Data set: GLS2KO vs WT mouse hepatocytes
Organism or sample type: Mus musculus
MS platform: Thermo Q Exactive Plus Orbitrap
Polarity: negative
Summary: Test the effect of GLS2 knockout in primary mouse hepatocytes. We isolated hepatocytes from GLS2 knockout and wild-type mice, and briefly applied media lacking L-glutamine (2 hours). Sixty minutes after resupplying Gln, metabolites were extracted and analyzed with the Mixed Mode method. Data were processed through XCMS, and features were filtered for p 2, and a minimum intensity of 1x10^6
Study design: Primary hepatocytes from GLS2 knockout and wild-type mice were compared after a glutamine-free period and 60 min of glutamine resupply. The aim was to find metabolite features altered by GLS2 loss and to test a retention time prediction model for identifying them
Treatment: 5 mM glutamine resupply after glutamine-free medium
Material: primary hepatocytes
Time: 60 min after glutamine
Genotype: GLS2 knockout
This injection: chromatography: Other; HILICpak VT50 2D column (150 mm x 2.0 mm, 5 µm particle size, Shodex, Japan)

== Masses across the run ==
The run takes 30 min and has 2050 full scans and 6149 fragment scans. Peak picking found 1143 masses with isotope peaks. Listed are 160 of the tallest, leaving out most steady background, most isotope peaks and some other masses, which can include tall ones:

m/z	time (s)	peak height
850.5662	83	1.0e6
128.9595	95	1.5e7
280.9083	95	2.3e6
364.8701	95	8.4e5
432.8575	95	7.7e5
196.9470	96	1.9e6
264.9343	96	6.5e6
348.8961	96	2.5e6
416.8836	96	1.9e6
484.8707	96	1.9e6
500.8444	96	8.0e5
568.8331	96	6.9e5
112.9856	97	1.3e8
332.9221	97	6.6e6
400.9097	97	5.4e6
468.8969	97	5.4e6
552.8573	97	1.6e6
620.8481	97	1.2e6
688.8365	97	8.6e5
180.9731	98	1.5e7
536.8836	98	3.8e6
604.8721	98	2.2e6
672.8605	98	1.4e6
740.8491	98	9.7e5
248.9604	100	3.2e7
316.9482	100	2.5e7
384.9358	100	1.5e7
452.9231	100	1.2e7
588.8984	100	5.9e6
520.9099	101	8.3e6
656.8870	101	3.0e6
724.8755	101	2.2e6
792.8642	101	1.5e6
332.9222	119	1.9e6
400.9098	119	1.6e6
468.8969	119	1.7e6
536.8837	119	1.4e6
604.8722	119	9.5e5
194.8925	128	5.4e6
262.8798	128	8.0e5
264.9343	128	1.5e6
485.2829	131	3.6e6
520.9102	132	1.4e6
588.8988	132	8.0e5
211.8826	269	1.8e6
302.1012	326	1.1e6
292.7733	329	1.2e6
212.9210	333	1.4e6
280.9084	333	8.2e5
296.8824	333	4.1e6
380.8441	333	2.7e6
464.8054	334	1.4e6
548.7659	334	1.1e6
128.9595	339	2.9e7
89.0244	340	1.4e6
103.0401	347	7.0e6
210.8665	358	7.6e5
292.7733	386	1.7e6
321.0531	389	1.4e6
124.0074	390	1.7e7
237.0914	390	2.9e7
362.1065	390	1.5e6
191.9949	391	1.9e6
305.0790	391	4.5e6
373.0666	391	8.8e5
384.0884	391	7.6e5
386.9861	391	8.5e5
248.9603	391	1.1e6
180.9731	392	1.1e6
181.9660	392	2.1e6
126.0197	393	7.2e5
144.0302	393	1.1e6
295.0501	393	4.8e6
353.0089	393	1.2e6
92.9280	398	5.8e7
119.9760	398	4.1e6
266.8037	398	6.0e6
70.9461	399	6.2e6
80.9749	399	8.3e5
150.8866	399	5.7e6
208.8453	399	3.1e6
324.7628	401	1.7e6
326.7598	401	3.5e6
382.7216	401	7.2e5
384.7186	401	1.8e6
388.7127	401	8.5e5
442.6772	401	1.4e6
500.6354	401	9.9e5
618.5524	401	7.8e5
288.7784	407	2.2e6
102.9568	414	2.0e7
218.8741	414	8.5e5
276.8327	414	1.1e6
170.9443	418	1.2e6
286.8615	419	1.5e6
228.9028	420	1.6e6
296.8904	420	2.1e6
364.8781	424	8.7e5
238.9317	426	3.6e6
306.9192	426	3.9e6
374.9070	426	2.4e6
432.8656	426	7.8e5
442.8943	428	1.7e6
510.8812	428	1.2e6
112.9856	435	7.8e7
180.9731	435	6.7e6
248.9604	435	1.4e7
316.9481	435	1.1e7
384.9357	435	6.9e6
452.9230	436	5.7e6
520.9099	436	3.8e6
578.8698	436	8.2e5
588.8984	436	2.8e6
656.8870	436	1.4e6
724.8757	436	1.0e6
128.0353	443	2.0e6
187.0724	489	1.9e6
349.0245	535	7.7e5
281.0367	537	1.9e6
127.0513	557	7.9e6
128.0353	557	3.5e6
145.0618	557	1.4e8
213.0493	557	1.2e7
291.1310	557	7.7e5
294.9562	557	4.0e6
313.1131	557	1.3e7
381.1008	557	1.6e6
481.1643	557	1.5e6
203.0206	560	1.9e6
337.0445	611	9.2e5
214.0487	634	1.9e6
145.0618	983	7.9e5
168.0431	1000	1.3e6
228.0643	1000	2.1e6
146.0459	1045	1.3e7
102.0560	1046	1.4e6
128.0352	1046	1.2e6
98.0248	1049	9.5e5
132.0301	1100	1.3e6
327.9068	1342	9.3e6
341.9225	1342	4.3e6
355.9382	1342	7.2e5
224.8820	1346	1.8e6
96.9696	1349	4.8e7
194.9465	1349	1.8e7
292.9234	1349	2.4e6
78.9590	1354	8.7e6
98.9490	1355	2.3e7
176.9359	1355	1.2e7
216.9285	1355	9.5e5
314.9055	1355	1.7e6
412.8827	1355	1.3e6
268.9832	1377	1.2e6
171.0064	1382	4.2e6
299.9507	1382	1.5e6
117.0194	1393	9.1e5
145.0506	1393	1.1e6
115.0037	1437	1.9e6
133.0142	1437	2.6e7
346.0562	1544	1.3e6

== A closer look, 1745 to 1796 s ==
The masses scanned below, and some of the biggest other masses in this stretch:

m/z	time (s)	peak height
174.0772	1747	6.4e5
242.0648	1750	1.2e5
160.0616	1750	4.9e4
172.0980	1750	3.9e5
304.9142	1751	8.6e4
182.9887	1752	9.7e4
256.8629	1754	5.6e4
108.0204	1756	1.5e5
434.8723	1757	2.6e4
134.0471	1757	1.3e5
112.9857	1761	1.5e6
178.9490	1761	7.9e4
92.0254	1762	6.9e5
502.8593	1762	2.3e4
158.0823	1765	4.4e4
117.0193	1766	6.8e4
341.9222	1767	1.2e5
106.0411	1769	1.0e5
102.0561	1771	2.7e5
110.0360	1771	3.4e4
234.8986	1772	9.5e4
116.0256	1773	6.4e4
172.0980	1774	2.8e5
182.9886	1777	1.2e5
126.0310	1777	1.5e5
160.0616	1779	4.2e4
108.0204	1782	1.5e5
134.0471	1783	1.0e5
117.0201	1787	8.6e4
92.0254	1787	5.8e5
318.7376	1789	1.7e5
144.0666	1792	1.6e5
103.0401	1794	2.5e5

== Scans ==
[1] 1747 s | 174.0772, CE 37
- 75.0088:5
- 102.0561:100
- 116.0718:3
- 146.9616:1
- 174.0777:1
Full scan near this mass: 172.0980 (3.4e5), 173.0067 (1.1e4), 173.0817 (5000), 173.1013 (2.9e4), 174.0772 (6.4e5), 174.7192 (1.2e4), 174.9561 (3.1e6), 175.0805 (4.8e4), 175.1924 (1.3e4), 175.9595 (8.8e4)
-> Likely formula C7H13NO4 ([M-H]-, ion C7H12NO4-). Confidence 0.98. Class: Carboxylic acids and derivatives.
Peaks: 75.0088 C2H3O3- (loss of C5H9NO); 102.0561 C4H8NO2- (loss of C3H4O2); 174.0777 C7H12NO4- precursor

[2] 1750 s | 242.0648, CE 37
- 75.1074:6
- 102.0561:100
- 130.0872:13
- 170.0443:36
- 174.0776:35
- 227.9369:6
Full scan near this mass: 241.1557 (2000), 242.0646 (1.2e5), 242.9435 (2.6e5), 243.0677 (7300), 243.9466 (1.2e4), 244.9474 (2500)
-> Likely formula C7H13NO4 ([M-H+HCOONa]-, ion C8H13NNaO6-). Confidence 0.92. Class: Carboxylic acids and derivatives. This ion alone may not settle the call.
Peaks: 102.0561 C4H8NO2-; 130.0872 C6H12NO2-; 170.0443 C5H9NNaO4- (loss of C3H4O2); 174.0776 C7H12NO4- (loss of CHNaO2)

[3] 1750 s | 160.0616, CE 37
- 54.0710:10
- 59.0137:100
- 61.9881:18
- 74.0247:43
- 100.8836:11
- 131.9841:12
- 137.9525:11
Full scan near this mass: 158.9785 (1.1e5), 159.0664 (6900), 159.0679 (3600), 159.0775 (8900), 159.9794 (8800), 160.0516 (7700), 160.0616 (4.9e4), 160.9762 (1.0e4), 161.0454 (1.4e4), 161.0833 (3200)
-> Composition C6H10NO4-; not identified further. Confidence 1.00.
Peaks: 59.0137 C2H3O2-; 74.0247 C2H4NO2- (loss of C4H6O2)

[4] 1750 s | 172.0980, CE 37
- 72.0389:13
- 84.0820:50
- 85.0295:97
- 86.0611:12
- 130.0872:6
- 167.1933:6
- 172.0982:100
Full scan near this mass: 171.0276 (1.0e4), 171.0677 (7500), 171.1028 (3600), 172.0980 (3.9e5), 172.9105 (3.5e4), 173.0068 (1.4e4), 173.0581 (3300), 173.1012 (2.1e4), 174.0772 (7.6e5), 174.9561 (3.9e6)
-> Likely formula C8H15NO3 ([M-H]-, ion C8H14NO3-). Confidence 0.98.
Structure candidates for C8H15NO3 [M-H]-, most likely first: CC(C)(C(=O)O)N1CCOCC1: 32%; something else: 68%
Peaks: 84.0820 C5H10N- (loss of C3H4O3); 85.0295 C4H5O2- (loss of C4H9NO); 86.0611 C4H8NO- (loss of C4H6O2); 130.0872 C6H12NO2- (loss of C2H2O); 172.0982 C8H14NO3- precursor

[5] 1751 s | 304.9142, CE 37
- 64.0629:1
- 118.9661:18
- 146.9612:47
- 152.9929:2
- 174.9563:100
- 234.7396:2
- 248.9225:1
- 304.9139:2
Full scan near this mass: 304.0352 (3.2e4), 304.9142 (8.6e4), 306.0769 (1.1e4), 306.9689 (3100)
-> Likely inorganic or metal-containing ion. Confidence 0.80.

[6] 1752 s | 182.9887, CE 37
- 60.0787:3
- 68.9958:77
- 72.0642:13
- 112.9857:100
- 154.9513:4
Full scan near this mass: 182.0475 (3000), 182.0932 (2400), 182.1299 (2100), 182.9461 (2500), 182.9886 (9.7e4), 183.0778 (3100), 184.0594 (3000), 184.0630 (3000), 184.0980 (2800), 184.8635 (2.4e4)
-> Composition C3HF6O2-; not identified further. Confidence 0.91.
Peaks: 68.9958 CF3-; 112.9857 C2F3O2- (loss of CHF3)

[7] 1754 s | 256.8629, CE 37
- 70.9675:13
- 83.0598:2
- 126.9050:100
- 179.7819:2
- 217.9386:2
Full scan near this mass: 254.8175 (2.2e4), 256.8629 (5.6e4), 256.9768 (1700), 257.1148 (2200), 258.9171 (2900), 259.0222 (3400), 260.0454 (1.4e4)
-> Likely inorganic or metal-containing ion. Confidence 0.65.

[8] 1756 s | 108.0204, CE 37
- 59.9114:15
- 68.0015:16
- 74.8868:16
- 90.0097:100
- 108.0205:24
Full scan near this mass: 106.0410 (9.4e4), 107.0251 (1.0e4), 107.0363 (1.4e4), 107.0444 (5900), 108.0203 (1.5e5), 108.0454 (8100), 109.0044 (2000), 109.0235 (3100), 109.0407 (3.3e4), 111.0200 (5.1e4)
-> Likely formula C4H3N3O ([M-H]-, ion C4H2N3O-). Confidence 0.79.
Peaks: 68.0015 C2N2O-•; 90.0097 C4N3- (loss of H2O); 108.0205 C4H2N3O- precursor

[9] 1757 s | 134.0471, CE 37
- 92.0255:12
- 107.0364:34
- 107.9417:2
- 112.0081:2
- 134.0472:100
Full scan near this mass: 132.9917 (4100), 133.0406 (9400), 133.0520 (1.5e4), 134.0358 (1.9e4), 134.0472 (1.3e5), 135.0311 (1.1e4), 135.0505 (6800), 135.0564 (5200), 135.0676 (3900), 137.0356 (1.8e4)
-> Composition C5H4N5-; not identified further. Confidence 1.00.
Peaks: 92.0255 C4H2N3- (loss of CH2N2); 107.0364 C4H3N4- (loss of HCN); 134.0472 C5H4N5- precursor

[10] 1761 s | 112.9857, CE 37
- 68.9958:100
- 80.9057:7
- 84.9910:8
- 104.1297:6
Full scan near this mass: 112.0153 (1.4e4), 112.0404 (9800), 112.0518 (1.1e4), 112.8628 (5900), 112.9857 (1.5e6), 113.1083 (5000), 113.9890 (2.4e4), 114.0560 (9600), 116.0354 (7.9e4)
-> Likely formula C2HF3O2 ([M-H]-, ion C2F3O2-). Confidence 0.98. Class: Carboxylic acids and derivatives.
Structure candidates for C2HF3O2 [M-H]-, most likely first: Trifluoroacetic acid, O=C(O)C(F)(F)F: 30%; 2,2-difluoro-2-hydroxyacetyl fluoride, O=C(F)C(O)(F)F: 9%; something else: 61%
Peaks: 68.9958 CF3- (loss of CO2); 84.9910 CF3O- (loss of CO)

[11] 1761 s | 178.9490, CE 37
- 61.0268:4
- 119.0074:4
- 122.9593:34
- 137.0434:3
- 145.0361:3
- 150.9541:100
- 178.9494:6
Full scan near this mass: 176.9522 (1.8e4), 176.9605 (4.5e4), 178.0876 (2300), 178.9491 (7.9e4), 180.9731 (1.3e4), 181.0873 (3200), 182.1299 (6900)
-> Likely inorganic or metal-containing ion. Confidence 0.65.

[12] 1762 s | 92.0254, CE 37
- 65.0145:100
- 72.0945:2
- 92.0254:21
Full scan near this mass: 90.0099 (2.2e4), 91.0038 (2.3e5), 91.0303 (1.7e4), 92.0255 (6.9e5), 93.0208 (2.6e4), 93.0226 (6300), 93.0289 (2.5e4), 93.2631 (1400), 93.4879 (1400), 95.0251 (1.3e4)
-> Likely formula C4H3N3 ([M-H]-, ion C4H2N3-). Confidence 0.99.
Structure candidates for C4H3N3 [M-H]-, most likely first: 2-(aminomethylidene)propanedinitrile, N#CC(C#N)=CN: 29%; 2-aminobut-2-enedinitrile, N#CC=C(N)C#N: 5%; 1H-pyrazole-4-carbonitrile, N#Cc1cn[nH]c1: 4%; something else: 62%
Peaks: 65.0145 C3HN2- (loss of HCN); 92.0254 C4H2N3- precursor

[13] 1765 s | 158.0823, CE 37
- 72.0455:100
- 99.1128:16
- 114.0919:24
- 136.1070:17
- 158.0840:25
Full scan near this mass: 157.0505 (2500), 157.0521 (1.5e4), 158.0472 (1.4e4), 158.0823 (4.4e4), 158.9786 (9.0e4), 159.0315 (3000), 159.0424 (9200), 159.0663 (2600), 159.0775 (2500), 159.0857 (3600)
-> Likely formula C7H13NO3 ([M-H]-, ion C7H12NO3-). Confidence 0.87.
Structure candidates for C7H13NO3 [M-H]-, most likely first: 4-oxo-4-(propylamino)butanoic acid, CCCNC(=O)CCC(=O)O: 11%; 3-[methyl(propan-2-yl)amino]-3-oxopropanoic acid, CC(C)N(C)C(=O)CC(=O)O: 4%; something else: 85%
Peaks: 72.0455 C3H6NO- (loss of C4H6O2); 114.0919 C6H12NO- (loss of CO2); 158.0840 C7H12NO3- precursor

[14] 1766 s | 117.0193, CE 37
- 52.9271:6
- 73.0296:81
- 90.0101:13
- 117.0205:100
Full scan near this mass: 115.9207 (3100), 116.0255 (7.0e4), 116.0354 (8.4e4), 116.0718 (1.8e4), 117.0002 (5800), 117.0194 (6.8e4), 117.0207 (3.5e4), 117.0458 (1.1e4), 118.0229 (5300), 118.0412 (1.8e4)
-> Likely formula C4H6O4 ([M-H]-, ion C4H5O4-). Confidence 0.97.
Structure candidates for C4H6O4 [M-H]-, most likely first: Succinic acid, O=C(O)CCC(=O)O: 35%; CC(O)C(=O)C(=O)O: 7%; Methylmalonic acid, CC(C(=O)O)C(=O)O: 6%; something else: 52%
Peaks: 73.0296 C3H5O2- (loss of CO2); 117.0205 C4H5O4- precursor

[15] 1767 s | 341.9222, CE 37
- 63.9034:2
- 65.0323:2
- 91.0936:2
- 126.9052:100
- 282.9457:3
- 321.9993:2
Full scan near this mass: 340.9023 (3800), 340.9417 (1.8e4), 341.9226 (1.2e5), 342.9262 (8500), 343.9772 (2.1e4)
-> Likely inorganic or metal-containing ion. Confidence 0.65.

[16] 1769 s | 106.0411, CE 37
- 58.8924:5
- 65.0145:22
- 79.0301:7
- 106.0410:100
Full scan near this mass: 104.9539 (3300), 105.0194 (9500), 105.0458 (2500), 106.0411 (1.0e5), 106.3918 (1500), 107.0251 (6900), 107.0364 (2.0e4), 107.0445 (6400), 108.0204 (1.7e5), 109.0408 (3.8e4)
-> Likely formula C5H5N3 ([M-H]-, ion C5H4N3-). Confidence 0.94.
Structure candidates for C5H5N3 [M-H]-, most likely first: 5H-imidazo[1,2-b]pyrazole, c1cn2[nH]ccc2n1: 15%; something else: 85%
Peaks: 65.0145 C3HN2- (loss of C2H3N); 79.0301 C4H3N2- (loss of HCN); 106.0410 C5H4N3- precursor

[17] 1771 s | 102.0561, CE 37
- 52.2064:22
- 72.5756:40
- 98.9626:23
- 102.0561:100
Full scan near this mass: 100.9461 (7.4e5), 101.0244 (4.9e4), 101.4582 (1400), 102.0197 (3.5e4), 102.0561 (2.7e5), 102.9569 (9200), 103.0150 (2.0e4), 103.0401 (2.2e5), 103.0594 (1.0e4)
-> Composition C4H8NO2-; not identified further. Possibly formed in the source.

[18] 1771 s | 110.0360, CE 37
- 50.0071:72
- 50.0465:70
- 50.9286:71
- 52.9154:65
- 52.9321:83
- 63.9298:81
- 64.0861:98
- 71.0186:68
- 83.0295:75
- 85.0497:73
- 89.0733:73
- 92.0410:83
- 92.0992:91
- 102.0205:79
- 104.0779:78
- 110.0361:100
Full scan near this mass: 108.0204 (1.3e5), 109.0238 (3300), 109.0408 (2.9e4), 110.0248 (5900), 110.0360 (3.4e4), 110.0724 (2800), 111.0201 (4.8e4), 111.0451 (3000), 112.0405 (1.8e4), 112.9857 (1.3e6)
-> Best ion formula, uncertain: C4H4N3O-. Some main peaks are unassigned, so the spectrum may be mixed.

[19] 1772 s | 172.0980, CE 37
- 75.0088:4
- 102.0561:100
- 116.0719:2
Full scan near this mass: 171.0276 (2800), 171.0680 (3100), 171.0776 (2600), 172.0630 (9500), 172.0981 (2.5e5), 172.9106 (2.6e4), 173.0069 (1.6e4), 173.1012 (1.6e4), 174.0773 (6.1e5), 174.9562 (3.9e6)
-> Likely formula C8H15NO3 ([M-H]-, ion C8H14NO3-). Confidence 0.98.
Peaks: 75.0088 C2H3O3- (loss of C6H11N); 102.0561 C4H8NO2- (loss of C4H6O)

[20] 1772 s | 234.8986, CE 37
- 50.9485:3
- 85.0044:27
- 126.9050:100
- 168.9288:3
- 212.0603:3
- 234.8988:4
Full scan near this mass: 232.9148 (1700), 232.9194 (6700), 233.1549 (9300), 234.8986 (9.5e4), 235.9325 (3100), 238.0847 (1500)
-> Likely inorganic or metal-containing ion. Confidence 0.65.

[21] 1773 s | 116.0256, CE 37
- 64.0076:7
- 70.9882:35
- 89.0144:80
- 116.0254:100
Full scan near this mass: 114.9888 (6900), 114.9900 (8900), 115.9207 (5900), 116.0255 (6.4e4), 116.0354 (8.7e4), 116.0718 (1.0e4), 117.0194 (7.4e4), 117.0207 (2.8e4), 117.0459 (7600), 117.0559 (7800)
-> Likely formula C6H3N3 ([M-H]-, ion C6H2N3-). Confidence 0.87. The spectrum may be mixed.

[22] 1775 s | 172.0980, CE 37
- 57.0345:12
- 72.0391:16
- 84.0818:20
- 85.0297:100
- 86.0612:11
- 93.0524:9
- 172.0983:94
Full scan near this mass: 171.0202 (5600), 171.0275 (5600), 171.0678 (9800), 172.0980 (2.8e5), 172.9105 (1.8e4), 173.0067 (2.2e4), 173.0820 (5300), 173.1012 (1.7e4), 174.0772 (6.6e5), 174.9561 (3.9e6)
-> Likely formula C8H15NO3 ([M-H]-, ion C8H14NO3-). Confidence 0.98.
Structure candidates for C8H15NO3 [M-H]-, most likely first: CC(C)(C(=O)O)N1CCOCC1: 32%; something else: 68%
Peaks: 57.0345 C3H5O-; 84.0818 C5H10N- (loss of C3H4O3); 85.0297 C4H5O2- (loss of C4H9NO); 86.0612 C4H8NO- (loss of C4H6O2); 172.0983 C8H14NO3- precursor

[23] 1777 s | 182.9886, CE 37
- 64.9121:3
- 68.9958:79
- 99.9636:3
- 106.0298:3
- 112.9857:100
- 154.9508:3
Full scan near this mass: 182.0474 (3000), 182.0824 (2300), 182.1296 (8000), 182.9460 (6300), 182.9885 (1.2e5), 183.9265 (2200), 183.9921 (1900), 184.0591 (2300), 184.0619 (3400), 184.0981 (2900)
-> Composition C3HF6O2-; not identified further. Confidence 0.96.
Peaks: 68.9958 CF3-; 112.9857 C2F3O2- (loss of CHF3)

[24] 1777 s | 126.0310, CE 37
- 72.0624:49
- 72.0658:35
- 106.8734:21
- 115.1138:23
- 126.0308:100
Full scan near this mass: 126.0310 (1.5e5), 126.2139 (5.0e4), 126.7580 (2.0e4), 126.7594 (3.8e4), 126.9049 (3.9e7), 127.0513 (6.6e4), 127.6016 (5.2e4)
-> Best ion formula, uncertain: C4H4N3O2-. Some main peaks are unassigned, so the spectrum may be mixed.

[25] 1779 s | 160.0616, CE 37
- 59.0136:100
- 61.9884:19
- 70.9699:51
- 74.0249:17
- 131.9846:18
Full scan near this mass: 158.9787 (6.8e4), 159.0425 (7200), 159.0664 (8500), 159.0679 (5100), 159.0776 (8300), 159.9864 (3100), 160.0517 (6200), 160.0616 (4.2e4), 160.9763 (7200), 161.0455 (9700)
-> Composition C6H10NO4-; not identified further. Confidence 0.98.
Peaks: 59.0136 C2H3O2-; 74.0249 C2H4NO2- (loss of C4H6O2)

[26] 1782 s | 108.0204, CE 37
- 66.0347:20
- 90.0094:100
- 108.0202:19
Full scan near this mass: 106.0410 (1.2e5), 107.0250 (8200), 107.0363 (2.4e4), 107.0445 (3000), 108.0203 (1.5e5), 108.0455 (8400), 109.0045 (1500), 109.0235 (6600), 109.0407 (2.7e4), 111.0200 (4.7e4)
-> Likely formula C4H3N3O ([M-H]-, ion C4H2N3O-). Confidence 0.98.
Structure candidates for C4H3N3O [M-H]-, most likely first: 2-[amino(hydroxy)methylidene]propanedinitrile, N#CC(C#N)=C(N)O: 20%; N#CCC(C#N)=NO (in silico): 11%; 2-[(hydroxyamino)methylidene]propanedinitrile, N#CC(C#N)=CNO: 7%; something else: 62%
Peaks: 90.0094 C4N3- (loss of H2O); 108.0202 C4H2N3O- precursor

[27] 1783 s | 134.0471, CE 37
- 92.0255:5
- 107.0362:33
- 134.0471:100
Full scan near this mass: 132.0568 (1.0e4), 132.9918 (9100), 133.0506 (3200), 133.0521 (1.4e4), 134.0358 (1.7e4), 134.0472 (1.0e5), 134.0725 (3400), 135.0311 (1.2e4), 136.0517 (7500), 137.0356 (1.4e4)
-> Composition C5H4N5-; not identified further. Confidence 1.00.
Peaks: 92.0255 C4H2N3- (loss of CH2N2); 107.0362 C4H3N4- (loss of HCN); 134.0471 C5H4N5- precursor

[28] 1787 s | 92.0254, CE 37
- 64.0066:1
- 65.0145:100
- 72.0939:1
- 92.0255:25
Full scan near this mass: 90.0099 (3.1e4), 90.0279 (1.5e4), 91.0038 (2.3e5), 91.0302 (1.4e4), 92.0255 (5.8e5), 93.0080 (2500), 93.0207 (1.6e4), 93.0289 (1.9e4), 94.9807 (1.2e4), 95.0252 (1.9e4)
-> Likely formula C4H3N3 ([M-H]-, ion C4H2N3-). Confidence 0.99.
Structure candidates for C4H3N3 [M-H]-, most likely first: 2-(aminomethylidene)propanedinitrile, N#CC(C#N)=CN: 29%; 2-aminobut-2-enedinitrile, N#CC=C(N)C#N: 5%; 1H-pyrazole-4-carbonitrile, N#Cc1cn[nH]c1: 4%; something else: 62%
Peaks: 65.0145 C3HN2- (loss of HCN); 92.0255 C4H2N3- precursor

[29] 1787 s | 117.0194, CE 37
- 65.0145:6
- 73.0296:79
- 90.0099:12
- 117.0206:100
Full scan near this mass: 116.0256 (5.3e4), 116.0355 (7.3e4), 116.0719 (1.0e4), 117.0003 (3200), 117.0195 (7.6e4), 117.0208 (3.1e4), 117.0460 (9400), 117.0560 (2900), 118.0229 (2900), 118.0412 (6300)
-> Likely formula C4H6O4 ([M-H]-, ion C4H5O4-). Confidence 0.95.
Structure candidates for C4H6O4 [M-H]-, most likely first: Succinic acid, O=C(O)CCC(=O)O: 8%; CC(O)C(=O)C(=O)O: 7%; 2-(2-hydroxyoxiran-2-yl)acetic acid, O=C(O)CC1(O)CO1: 6%; Methylmalonic acid, CC(C(=O)O)C(=O)O: 4%; 3-methoxyoxirane-2-carboxylic acid, COC1OC1C(=O)O: 3%; something else: 72%
Peaks: 73.0296 C3H5O2- (loss of CO2); 117.0206 C4H5O4- precursor

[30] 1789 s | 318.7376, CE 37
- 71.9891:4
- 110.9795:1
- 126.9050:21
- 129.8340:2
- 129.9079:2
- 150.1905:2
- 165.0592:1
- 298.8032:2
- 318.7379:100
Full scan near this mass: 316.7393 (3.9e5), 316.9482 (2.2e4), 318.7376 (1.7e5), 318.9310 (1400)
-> Likely inorganic or metal-containing ion. Confidence 0.65.

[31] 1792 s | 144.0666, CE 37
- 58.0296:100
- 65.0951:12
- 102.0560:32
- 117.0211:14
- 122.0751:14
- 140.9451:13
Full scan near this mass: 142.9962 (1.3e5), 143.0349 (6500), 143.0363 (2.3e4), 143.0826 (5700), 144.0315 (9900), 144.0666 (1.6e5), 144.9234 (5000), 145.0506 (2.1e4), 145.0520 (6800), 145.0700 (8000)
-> Likely formula C6H11NO3 ([M-H]-, ion C6H10NO3-). Confidence 0.98. Class: Carboxylic acids and derivatives.
Structure candidates for C6H11NO3 [M-H]-, most likely first: 4-acetamidobutanoate, CC(=O)NCCCC(=O)O: 30%; 3-acetamidobutanoic acid, CC(=O)NC(C)CC(=O)O: 12%; 2-acetamidobutanoic acid, CCC(NC(C)=O)C(=O)O: 6%; something else: 52%
Peaks: 58.0296 C2H4NO- (loss of C4H6O2); 102.0560 C4H8NO2- (loss of C2H2O)

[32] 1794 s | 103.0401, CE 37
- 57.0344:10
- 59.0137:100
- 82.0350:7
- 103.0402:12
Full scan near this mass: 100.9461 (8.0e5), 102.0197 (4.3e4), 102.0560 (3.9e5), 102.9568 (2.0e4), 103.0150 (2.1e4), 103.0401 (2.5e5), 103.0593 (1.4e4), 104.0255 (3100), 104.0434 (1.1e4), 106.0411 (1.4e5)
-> Composition C4H7O3-; not identified further. Confidence 1.00.
Peaks: 57.0344 C3H5O- (loss of CH2O2); 59.0137 C2H3O2- (loss of C2H4O); 103.0402 C4H7O3- precursor

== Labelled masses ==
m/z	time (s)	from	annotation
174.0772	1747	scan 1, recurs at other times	probably C7H13NO4 [M-H]- (perhaps background, or a peak's tail)
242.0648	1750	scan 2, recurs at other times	probably C7H13NO4 [M-H+HCOONa]- (perhaps background, or a peak's tail)
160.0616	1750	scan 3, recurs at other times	C6H10NO4- (perhaps background, or a peak's tail)
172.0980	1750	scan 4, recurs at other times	probably C8H15NO3 [M-H]- (perhaps background, or a peak's tail)
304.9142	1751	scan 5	probably an inorganic or metal-containing ion
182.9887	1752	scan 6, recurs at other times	C3HF6O2- (perhaps background, or a peak's tail)
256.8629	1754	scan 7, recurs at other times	probably an inorganic or metal-containing ion (perhaps background, or a peak's tail)
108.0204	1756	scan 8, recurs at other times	probably C4H3N3O [M-H]- (perhaps background, or a peak's tail)
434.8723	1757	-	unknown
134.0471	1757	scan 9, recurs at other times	C5H4N5- (perhaps background, or a peak's tail)
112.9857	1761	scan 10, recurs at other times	probably C2HF3O2 [M-H]- (perhaps background, or a peak's tail)
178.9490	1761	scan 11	probably an inorganic or metal-containing ion
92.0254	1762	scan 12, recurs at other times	probably C4H3N3 [M-H]- (perhaps background, or a peak's tail)
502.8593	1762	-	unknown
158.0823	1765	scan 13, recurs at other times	probably C7H13NO3 [M-H]- (perhaps background, or a peak's tail)
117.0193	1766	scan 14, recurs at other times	probably C4H6O4 [M-H]- (perhaps background, or a peak's tail)
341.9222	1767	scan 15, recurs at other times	probably an inorganic or metal-containing ion (perhaps background, or a peak's tail)
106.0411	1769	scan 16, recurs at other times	probably C5H5N3 [M-H]- (perhaps background, or a peak's tail)
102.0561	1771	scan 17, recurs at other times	probably C4H8NO2- (perhaps background, or a peak's tail)
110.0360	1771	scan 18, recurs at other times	tentatively C4H4N3O- (the spectrum may be mixed) (perhaps background, or a peak's tail)
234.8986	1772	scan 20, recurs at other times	probably an inorganic or metal-containing ion (perhaps background, or a peak's tail)
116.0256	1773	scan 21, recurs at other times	probably C6H3N3 [M-H]- (the spectrum may be mixed) (perhaps background, or a peak's tail)
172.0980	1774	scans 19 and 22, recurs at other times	probably C8H15NO3 [M-H]- (perhaps background, or a peak's tail)
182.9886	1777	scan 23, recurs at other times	C3HF6O2- (perhaps background, or a peak's tail)
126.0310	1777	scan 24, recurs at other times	tentatively C4H4N3O2- (the spectrum may be mixed) (perhaps background, or a peak's tail)
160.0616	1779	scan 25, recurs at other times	C6H10NO4- (perhaps background, or a peak's tail)
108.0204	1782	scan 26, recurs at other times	probably C4H3N3O [M-H]- (perhaps background, or a peak's tail)
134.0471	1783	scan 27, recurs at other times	C5H4N5- (perhaps background, or a peak's tail)
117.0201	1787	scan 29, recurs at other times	probably C4H6O4 [M-H]- (perhaps background, or a peak's tail)
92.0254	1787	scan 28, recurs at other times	probably C4H3N3 [M-H]- (perhaps background, or a peak's tail)
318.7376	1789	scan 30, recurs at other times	probably an inorganic or metal-containing ion (perhaps background, or a peak's tail)
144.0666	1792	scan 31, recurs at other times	probably C6H11NO3 [M-H]- (perhaps background, or a peak's tail)
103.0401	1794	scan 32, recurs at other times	C4H7O3- (perhaps background, or a peak's tail)